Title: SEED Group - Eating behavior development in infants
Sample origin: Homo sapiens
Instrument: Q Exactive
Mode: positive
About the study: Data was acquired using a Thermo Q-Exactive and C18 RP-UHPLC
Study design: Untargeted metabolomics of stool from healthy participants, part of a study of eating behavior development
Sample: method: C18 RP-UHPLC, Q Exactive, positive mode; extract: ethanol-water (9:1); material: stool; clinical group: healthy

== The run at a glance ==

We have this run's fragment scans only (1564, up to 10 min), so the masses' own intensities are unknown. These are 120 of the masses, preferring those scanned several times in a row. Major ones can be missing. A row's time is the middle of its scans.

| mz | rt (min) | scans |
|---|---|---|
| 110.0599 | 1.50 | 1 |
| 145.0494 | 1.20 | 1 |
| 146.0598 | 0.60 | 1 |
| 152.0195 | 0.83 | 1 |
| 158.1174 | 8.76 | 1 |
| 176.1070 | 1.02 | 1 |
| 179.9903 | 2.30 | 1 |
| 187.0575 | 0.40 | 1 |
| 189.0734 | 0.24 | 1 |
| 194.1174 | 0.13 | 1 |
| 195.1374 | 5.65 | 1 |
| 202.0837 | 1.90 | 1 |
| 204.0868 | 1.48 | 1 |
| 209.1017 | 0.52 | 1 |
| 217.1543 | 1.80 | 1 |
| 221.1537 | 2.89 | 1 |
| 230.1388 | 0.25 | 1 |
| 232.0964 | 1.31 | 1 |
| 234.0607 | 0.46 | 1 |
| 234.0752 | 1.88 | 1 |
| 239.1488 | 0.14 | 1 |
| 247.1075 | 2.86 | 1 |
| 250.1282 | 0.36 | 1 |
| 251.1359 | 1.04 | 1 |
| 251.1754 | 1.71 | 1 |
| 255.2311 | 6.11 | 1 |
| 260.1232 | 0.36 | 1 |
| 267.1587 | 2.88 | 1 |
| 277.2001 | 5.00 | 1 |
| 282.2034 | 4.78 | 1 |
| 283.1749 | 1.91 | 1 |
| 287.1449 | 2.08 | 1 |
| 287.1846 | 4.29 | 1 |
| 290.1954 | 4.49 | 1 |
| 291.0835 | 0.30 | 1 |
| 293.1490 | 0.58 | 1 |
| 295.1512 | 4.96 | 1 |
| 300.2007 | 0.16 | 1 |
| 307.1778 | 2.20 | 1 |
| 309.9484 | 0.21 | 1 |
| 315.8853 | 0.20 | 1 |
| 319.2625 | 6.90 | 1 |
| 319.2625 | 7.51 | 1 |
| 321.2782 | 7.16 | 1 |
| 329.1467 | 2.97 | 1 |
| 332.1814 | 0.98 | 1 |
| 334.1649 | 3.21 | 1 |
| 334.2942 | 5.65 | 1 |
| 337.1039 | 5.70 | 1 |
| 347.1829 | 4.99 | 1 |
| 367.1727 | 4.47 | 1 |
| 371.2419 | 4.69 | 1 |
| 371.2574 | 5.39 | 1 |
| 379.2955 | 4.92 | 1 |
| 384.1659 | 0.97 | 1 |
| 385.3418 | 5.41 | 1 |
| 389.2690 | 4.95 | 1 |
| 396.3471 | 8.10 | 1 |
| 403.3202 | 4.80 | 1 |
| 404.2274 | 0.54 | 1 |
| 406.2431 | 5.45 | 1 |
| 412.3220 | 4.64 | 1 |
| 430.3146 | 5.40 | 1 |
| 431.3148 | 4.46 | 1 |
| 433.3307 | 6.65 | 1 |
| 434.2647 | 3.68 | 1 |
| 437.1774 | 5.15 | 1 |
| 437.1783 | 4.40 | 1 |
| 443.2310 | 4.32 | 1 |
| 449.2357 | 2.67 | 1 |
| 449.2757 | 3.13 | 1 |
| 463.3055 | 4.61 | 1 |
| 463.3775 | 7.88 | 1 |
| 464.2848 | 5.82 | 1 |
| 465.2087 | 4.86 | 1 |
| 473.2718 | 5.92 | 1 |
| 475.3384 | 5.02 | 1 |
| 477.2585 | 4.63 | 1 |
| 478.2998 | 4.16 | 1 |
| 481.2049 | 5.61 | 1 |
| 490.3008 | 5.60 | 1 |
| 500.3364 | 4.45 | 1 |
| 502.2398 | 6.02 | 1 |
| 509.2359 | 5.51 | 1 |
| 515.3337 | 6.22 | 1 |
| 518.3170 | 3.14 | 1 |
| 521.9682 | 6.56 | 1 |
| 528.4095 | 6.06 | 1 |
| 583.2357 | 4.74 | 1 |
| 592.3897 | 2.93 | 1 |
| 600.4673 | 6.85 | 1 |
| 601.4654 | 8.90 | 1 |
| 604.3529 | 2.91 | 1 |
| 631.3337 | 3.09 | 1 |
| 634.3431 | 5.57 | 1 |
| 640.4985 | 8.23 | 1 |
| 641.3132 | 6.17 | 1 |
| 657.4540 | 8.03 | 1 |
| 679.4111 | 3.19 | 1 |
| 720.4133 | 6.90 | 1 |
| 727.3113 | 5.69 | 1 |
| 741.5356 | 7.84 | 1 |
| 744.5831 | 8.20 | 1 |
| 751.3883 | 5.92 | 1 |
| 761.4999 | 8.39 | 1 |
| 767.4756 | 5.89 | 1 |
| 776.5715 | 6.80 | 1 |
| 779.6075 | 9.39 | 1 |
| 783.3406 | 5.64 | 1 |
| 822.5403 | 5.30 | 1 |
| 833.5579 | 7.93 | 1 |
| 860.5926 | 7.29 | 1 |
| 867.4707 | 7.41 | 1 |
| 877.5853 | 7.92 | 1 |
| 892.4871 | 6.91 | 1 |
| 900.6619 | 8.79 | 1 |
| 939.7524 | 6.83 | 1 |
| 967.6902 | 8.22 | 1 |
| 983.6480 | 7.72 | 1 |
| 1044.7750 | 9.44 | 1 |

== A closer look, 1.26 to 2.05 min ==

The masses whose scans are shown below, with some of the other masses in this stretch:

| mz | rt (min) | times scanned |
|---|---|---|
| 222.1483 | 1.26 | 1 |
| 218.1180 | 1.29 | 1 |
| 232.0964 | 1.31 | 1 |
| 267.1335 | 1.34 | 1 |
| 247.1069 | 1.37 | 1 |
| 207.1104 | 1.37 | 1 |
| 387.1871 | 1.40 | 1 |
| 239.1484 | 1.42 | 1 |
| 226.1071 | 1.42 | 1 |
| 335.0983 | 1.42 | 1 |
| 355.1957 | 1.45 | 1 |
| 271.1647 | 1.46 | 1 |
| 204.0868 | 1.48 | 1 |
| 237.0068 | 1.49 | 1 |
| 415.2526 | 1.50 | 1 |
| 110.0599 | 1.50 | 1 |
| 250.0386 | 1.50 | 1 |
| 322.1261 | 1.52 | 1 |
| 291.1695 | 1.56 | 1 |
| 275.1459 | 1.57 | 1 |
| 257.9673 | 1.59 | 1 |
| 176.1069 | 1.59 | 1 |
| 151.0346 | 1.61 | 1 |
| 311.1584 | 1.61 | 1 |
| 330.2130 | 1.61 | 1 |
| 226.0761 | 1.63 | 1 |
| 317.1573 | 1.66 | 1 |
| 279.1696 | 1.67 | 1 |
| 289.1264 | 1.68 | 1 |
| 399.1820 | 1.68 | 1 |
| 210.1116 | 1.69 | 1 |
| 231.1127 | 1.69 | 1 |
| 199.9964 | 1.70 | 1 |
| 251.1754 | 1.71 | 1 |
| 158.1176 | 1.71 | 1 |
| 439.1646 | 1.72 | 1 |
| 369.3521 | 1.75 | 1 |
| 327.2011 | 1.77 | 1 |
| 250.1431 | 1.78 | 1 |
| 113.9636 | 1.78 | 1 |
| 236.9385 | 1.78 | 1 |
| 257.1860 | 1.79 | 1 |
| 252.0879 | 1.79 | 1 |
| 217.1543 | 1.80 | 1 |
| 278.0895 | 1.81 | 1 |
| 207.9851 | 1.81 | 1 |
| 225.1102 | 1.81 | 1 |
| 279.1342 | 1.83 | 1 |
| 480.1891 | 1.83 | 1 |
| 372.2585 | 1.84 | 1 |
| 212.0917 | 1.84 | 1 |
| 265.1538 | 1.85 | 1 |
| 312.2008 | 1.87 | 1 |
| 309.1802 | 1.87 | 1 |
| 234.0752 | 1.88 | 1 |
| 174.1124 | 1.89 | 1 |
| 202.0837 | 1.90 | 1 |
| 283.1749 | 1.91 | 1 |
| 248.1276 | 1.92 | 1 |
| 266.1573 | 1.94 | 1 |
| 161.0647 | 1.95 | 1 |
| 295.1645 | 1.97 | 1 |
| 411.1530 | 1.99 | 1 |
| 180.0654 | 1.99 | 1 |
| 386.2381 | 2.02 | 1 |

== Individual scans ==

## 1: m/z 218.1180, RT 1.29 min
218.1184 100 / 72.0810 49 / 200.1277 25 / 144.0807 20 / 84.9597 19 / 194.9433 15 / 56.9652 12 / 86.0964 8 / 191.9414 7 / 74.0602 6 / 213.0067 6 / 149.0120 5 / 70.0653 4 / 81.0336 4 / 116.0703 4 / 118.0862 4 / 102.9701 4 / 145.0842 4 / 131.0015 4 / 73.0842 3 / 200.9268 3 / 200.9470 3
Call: Small ions: 144.0807 C10H10N+, 86.0964 C5H12N+, 81.0336 C5H5O+, 74.0602 C3H8NO+, 72.0810 C4H10N+, 70.0653 C4H8N+. Possible markers: 86.0964 (leucine or isoleucine immonium). No formula scored well. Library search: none.

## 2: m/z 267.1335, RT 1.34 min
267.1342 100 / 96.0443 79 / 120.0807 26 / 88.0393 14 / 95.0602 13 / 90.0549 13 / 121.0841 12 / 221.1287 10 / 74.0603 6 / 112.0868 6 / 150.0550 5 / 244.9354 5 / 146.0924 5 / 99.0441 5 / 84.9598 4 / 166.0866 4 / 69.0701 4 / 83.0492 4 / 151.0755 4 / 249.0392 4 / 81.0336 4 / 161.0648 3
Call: Ion C13H19N2O4+, likely [M+H]+ of C13H18N2O4; structure open. Likely class: Carboxylic acids and derivatives.
Candidates for C13H18N2O4 [M+H]+, with the chance of each:
H-Thr-Phe-OH, CC(O)C(N)C(=O)NC(Cc1ccccc1)C(=O)O, p=7%
3-methyl-2-(2-pyridin-3-yloxypropanoylamino)butanoic acid, CC(Oc1cccnc1)C(=O)NC(C(=O)O)C(C)C, p=4%
none of these, p=89%
Peak assignments:
69.0701 C5H9+ loss of C8H10N2O4
74.0603 C3H8NO+ loss of C10H11NO3
81.0336 C5H5O+ loss of C8H14N2O3
83.0492 C5H7O+ loss of C8H12N2O3
88.0393 C3H6NO2+ loss of C10H13NO2
90.0549 C3H8NO2+ loss of C10H11NO2
95.0602 C5H7N2+ loss of C8H12O4
96.0443 C5H6NO+ loss of C8H13NO3
99.0441 C5H7O2+ loss of C8H12N2O2
120.0807 C8H10N+ loss of C5H9NO4
150.0550 C8H8NO2+ loss of C5H11NO2
151.0755 C9H11O2+ loss of C4H8N2O2
166.0866 C9H12NO2+ loss of C4H7NO2
221.1287 C12H17N2O2+ loss of CH2O2
267.1342 C13H19N2O4+ (precursor)

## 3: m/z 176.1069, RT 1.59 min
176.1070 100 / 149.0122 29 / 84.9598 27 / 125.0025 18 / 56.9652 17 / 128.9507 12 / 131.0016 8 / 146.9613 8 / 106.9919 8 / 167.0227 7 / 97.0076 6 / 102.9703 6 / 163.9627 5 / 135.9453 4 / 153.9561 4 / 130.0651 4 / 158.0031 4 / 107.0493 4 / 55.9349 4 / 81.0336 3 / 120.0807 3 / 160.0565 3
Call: Ion formula C11H14NO+; adduct and structure open. Another ion of the same compound would help confirm this. Much of the strong signal is not assigned to this ion.

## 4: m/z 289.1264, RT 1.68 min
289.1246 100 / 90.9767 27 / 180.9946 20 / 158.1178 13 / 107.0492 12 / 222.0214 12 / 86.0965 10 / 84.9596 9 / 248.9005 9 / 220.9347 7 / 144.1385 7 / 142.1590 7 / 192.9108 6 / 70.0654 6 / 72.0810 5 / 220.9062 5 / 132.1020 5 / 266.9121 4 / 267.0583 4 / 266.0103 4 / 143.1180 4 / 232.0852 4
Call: Small ions: 158.1178 C8H16NO2+, 143.1180 C7H15N2O+, 132.1020 C6H14NO2+, 107.0492 C7H7O+, 86.0965 C5H12N+, 72.0810 C4H10N+, 70.0654 C4H8N+. Possible markers: 86.0965 (leucine or isoleucine immonium), 70.0654 (proline immonium). No formula scored well. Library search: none.

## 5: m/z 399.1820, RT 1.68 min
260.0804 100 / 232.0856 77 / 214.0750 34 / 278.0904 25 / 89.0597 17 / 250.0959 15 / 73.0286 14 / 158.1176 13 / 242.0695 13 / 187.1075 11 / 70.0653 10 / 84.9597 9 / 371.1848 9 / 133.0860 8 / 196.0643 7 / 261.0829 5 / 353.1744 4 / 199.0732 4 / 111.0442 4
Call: Small ions: 158.1176 C8H16NO2+, 89.0597 C4H9O2+, 73.0286 C3H5O2+, 70.0653 C4H8N+. Possible markers: 89.0597 (polyethylene glycol unit). No formula scored well. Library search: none.

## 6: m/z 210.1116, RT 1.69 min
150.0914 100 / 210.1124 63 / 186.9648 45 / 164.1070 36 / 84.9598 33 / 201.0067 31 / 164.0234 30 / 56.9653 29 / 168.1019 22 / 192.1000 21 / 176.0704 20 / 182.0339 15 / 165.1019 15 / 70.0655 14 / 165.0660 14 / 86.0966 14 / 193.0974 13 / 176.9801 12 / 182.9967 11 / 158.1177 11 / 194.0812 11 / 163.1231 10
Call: Ion formula C11H16NO3+; adduct and structure open. This scan alone may not settle the call.

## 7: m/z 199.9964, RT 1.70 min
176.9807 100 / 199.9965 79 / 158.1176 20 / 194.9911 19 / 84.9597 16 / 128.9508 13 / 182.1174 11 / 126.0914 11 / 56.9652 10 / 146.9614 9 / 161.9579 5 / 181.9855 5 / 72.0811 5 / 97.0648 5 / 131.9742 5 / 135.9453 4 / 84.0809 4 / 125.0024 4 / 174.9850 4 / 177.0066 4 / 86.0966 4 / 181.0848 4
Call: Likely inorganic or metal-containing ion.

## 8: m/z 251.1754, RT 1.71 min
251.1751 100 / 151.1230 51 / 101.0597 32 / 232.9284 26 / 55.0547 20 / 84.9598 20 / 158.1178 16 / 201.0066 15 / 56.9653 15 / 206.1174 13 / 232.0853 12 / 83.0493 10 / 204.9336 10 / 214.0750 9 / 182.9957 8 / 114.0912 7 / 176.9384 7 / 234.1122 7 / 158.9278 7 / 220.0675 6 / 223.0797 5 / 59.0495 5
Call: Best ion formula, uncertain: C14H23N2O2+.
Peak assignments:
55.0547 C4H7+ loss of C10H16N2O2
59.0495 C3H7O+ loss of C11H16N2O
83.0493 C5H7O+ loss of C9H16N2O
101.0597 C5H9O2+ loss of C9H14N2
114.0912 C6H12NO+ loss of C8H11NO
151.1230 C9H15N2+ loss of C5H8O2
158.1178 C8H16NO2+ loss of C6H7N
206.1174 C12H16NO2+ loss of C2H7N
251.1751 C14H23N2O2+ (precursor)

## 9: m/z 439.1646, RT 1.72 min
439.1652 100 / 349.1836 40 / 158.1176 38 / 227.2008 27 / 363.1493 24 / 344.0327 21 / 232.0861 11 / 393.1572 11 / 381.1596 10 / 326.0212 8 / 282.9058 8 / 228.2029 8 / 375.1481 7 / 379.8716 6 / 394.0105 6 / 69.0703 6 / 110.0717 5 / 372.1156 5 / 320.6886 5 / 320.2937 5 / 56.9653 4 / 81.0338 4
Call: Mass differences fit CH2O2 + H2O to 375.1481. Small ions: 158.1176 C8H16NO2+, 81.0338 C5H5O+, 69.0703 C5H9+. Tentative formulas, best first: C19H27N4O6S+, score 0.19. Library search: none.

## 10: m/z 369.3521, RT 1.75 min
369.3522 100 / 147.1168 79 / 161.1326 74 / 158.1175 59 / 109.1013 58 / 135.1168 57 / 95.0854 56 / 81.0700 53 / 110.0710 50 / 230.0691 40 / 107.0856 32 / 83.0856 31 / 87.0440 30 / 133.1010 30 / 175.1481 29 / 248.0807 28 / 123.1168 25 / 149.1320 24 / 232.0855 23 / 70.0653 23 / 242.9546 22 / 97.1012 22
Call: Small ions: 161.1326 C12H17+, 158.1175 C8H16NO2+, 149.1320 C11H17+, 147.1168 C11H15+, 135.1168 C10H15+, 123.1168 C9H15+, 110.0710 C5H8N3+, 109.1013 C8H13+, 107.0856 C8H11+, 97.1012 C7H13+, 95.0854 C7H11+, 87.0440 C4H7O2+, 83.0856 C6H11+, 81.0700 C6H9+, 70.0653 C4H8N+. Possible markers: 110.0710 (histidine immonium), 70.0653 (proline immonium). No formula scored well. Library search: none.

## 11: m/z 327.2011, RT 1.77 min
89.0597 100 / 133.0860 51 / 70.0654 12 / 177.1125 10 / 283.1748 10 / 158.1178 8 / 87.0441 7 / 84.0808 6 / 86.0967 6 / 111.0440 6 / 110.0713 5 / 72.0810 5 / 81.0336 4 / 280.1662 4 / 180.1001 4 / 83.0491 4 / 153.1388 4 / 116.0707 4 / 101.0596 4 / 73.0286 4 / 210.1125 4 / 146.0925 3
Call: Small ions: 158.1178 C8H16NO2+, 89.0597 C4H9O2+, 87.0441 C4H7O2+, 86.0967 C5H12N+, 84.0808 C5H10N+, 70.0654 C4H8N+. Possible markers: 89.0597 (polyethylene glycol unit). Tentative formulas, best first: C15H27N4O4+, score 0.09. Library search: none.

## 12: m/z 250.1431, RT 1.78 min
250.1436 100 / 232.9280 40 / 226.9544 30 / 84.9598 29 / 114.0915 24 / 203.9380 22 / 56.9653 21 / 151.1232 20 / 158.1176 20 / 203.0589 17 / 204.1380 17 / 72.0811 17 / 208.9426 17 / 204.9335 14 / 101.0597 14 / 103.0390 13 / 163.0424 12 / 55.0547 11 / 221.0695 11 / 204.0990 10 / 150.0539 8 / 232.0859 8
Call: Ion formula C14H20NO3+; adduct and structure open. This scan alone may not settle the call.

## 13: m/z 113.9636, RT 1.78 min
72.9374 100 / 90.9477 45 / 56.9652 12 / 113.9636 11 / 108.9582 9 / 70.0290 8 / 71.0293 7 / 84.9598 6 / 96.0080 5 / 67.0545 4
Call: Reads as iron adduct ion (FeC2H4NO+).

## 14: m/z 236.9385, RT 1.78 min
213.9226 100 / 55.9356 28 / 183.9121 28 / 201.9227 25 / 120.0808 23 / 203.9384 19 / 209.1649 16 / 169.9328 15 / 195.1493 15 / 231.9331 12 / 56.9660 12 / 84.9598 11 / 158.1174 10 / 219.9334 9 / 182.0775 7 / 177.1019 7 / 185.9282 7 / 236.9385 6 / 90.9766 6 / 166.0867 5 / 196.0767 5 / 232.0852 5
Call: Likely inorganic or metal-containing ion. This scan alone may not settle the call.

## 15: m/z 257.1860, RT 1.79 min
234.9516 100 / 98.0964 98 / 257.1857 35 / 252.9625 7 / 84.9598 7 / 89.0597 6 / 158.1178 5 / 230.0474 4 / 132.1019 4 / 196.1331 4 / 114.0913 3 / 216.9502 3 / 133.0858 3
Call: Best ion formula, uncertain: C13H25N2O3+.

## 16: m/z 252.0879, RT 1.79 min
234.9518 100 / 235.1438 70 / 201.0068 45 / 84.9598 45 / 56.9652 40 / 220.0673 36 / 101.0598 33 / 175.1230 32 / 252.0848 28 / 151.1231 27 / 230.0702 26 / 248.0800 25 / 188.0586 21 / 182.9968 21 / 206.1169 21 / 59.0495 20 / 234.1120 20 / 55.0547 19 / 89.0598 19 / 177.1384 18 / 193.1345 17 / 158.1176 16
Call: Small ions: 151.1231 C9H15N2+, 101.0598 C5H9O2+, 89.0598 C4H9O2+, 59.0495 C3H7O+, 55.0547 C4H7+. Possible markers: 89.0598 (polyethylene glycol unit). No formula scored well. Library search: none.

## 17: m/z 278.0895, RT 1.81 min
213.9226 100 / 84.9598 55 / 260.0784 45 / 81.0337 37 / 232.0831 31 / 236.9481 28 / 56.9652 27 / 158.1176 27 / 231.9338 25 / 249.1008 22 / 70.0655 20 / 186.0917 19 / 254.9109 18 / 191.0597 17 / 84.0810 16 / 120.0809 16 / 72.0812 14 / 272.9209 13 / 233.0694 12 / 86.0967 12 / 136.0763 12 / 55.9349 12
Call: Mass differences fit H2O to 260.0784, CH3NO to 233.0694. Small ions: 158.1176 C8H16NO2+, 136.0763 C8H10NO+, 120.0809 C8H10N+, 86.0967 C5H12N+, 84.0810 C5H10N+, 81.0337 C5H5O+, 72.0812 C4H10N+, 70.0655 C4H8N+. Possible markers: 120.0809 (phenylalanine immonium), 84.0810 (lysine or pipecolate immonium), 70.0655 (proline immonium). No formula scored well. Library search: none.

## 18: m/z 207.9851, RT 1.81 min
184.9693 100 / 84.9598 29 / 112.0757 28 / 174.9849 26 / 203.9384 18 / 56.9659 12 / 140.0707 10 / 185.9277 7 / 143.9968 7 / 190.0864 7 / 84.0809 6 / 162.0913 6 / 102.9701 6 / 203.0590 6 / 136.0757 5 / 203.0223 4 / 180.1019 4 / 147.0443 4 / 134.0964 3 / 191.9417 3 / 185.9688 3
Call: Reads as calcium adduct ion (CaC6H6N3OS+).

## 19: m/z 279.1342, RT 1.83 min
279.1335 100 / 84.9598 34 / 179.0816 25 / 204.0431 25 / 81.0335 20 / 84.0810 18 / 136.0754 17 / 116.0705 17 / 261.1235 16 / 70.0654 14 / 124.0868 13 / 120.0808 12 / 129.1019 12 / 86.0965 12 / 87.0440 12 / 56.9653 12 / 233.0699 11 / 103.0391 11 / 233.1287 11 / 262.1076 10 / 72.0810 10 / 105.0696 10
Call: Best ion formula, uncertain: C14H19N2O4+. This scan alone may not settle the call.
Candidates for C14H18N2O4 [M+H]+, with the chance of each:
alpha-ribazole, Cc1cc2ncn(C3OC(CO)C(O)C3O)c2cc1C, p=36%
none of these, p=64%
Peak assignments:
70.0654 C4H8N+
72.0810 C4H10N+
81.0335 C5H5O+ loss of C9H14N2O3
84.0810 C5H10N+ loss of C9H9NO4
86.0965 C5H12N+ loss of C9H7NO4
87.0440 C4H7O2+ loss of C10H12N2O2
103.0391 C4H7O3+ loss of C10H12N2O
105.0696 C8H9+ loss of C6H10N2O4
116.0705 C5H10NO2+ loss of C9H9NO2
120.0808 C8H10N+ loss of C6H9NO4
129.1019 C6H13N2O+ loss of C8H6O3
136.0754 C8H10NO+ loss of C6H9NO3
179.0816 C9H11N2O2+ loss of C5H8O2
233.1287 C13H17N2O2+ loss of CH2O2
261.1235 C14H17N2O3+ loss of H2O
262.1076 C14H16NO4+ loss of NH3
279.1335 C14H19N2O4+ (precursor)

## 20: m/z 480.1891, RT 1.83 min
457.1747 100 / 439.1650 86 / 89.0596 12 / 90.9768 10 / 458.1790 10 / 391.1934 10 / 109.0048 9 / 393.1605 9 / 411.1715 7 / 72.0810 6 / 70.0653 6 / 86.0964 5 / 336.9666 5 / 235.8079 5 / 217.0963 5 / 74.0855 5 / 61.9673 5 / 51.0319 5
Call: Small ions: 89.0596 C4H9O2+, 86.0964 C5H12N+, 72.0810 C4H10N+, 70.0653 C4H8N+. No formula scored well. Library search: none.

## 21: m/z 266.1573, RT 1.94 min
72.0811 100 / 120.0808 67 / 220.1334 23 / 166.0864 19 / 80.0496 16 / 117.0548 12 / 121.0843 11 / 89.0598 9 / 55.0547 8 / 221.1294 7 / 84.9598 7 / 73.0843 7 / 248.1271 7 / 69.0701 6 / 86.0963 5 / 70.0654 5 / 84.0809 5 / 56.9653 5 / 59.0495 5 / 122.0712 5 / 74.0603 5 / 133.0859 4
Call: Ion C14H21N2O3+, likely [M+H]+ of C14H20N2O3; structure open. Likely class: Carboxylic acids and derivatives. What was isolated is the M+1 isotope of that ion.

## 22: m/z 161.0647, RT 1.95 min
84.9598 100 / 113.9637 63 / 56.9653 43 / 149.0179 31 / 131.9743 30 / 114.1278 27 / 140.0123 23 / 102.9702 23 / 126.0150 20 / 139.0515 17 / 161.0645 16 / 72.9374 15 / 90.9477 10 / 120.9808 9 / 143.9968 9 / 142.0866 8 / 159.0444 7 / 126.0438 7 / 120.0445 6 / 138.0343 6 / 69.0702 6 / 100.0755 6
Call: Small ions: 69.0702 C5H9+. No formula scored well. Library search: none.

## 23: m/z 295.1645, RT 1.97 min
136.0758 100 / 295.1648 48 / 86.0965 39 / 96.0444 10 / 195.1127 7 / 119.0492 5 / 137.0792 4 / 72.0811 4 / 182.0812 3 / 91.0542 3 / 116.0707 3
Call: [M+H]+ of C15H22N2O4; probably Ile-Tyr, CCC(C)C(N)C(=O)NC(Cc1ccc(O)cc1)C(=O)O or a near isomer. Likely class: Carboxylic acids and derivatives.
Peak assignments:
72.0811 C4H10N+
86.0965 C5H12N+
96.0444 C5H6NO+ loss of C10H17NO3
119.0492 C8H7O+ loss of C7H16N2O3
136.0758 C8H10NO+ loss of C7H13NO3
195.1127 C10H15N2O2+ loss of C5H8O2
295.1648 C15H23N2O4+ (precursor)

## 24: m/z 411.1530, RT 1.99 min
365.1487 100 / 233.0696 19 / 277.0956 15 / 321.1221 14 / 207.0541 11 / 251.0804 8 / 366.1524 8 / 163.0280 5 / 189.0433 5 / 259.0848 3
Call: Mass differences fit CH2O2 to 365.1487. Tentative formulas, best first: C14H27N4O8S+, score 0.20. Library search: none.

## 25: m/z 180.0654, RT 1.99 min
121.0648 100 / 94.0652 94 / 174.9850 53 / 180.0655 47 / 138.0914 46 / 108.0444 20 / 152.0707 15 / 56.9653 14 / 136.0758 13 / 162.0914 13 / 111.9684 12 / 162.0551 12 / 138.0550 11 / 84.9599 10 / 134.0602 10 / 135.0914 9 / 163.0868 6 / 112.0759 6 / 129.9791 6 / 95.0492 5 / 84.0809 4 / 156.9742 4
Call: Ion C9H10NO3+, likely [M+H]+ of C9H9NO3; structure open.
Candidates for C9H9NO3 [M+H]+, with the chance of each:
4-Acetamidobenzoic acid, CC(=O)Nc1ccc(C(=O)O)cc1, p=14%
none of these, p=86%
Peak assignments:
94.0652 C6H8N+ loss of C3H2O3
95.0492 C6H7O+ loss of C3H3NO2
108.0444 C6H6NO+ loss of C3H4O2
121.0648 C8H9O+ loss of CHNO2
134.0602 C8H8NO+ loss of CH2O2
136.0758 C8H10NO+ loss of CO2
138.0550 C7H8NO2+ loss of C2H2O
152.0707 C8H10NO2+ loss of CO
162.0551 C9H8NO2+ loss of H2O
180.0655 C9H10NO3+ (precursor)

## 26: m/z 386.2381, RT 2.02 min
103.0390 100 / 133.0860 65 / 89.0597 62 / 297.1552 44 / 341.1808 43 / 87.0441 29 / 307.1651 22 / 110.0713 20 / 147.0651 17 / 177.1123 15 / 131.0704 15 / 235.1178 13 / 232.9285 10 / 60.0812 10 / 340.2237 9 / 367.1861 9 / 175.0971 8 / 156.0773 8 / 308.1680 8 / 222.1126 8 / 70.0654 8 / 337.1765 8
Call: Reads as magnesium adduct ion (MgC18H36NO6+).

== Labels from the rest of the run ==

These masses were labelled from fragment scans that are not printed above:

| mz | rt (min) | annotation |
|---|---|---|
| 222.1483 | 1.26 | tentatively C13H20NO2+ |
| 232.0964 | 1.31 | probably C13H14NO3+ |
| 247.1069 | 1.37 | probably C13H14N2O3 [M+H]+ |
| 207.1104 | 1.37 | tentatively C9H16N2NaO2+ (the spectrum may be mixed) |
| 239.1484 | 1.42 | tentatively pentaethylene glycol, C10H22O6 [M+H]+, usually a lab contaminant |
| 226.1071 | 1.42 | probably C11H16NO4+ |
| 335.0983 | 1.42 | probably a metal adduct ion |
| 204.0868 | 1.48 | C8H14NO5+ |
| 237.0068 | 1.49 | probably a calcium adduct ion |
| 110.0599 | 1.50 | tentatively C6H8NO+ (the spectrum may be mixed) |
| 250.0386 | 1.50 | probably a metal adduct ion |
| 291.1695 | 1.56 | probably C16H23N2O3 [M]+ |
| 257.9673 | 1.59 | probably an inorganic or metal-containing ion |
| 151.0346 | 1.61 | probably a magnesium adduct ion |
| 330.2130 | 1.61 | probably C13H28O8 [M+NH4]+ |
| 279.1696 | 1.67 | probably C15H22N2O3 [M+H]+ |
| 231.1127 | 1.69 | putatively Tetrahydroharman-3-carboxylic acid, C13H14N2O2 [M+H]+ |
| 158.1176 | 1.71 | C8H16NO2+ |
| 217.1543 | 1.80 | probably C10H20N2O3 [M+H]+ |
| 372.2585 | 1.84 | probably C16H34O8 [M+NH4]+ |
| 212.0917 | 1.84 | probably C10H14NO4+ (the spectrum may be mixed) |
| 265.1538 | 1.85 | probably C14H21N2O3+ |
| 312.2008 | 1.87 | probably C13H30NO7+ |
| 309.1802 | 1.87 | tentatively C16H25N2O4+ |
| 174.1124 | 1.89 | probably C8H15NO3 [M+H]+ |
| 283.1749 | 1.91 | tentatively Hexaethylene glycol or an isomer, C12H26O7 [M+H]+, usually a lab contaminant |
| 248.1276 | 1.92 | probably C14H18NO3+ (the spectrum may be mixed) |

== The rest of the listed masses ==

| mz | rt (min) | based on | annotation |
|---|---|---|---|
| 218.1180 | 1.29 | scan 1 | unknown |
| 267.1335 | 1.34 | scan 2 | probably C13H18N2O4 [M+H]+ |
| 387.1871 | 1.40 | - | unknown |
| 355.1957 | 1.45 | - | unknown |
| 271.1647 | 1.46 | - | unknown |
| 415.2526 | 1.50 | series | probably a PEG-type polymer or detergent, in a series 44.026 Da apart in neutral mass |
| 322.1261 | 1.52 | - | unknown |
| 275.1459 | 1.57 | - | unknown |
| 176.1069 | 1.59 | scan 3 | probably C11H14NO+ (the spectrum may be mixed) |
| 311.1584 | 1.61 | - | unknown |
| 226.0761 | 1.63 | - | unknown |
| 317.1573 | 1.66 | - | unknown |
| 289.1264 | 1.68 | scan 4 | unknown |
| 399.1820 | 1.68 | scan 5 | unknown |
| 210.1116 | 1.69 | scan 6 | probably C11H16NO3+ |
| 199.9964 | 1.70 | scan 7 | probably an inorganic or metal-containing ion |
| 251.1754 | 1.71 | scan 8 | tentatively C14H23N2O2+ |
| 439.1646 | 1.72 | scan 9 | unknown |
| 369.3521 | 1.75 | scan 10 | unknown |
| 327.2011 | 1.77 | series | probably a PEG-type polymer or detergent, in a series 44.026 Da apart in neutral mass |
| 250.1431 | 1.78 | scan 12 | probably C14H20NO3+ |
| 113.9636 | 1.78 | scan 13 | probably an iron adduct ion |
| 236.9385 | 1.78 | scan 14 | probably an inorganic or metal-containing ion |
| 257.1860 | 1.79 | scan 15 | tentatively C13H25N2O3+ |
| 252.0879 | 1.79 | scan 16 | unknown |
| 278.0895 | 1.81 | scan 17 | unknown |
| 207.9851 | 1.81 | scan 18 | probably a calcium adduct ion |
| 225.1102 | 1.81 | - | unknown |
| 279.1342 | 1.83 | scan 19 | tentatively C14H19N2O4+ |
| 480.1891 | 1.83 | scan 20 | unknown |
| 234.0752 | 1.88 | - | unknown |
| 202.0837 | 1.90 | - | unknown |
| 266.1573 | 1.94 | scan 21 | perhaps an isotope peak of C14H21N2O3+ |
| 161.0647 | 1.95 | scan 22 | unknown |
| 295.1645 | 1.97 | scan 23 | likely Ile-Tyr or an isomer, C15H22N2O4 [M+H]+ |
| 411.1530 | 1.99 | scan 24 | unknown |
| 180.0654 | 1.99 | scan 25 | probably C9H9NO3 [M+H]+ |
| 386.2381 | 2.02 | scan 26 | probably a magnesium adduct ion |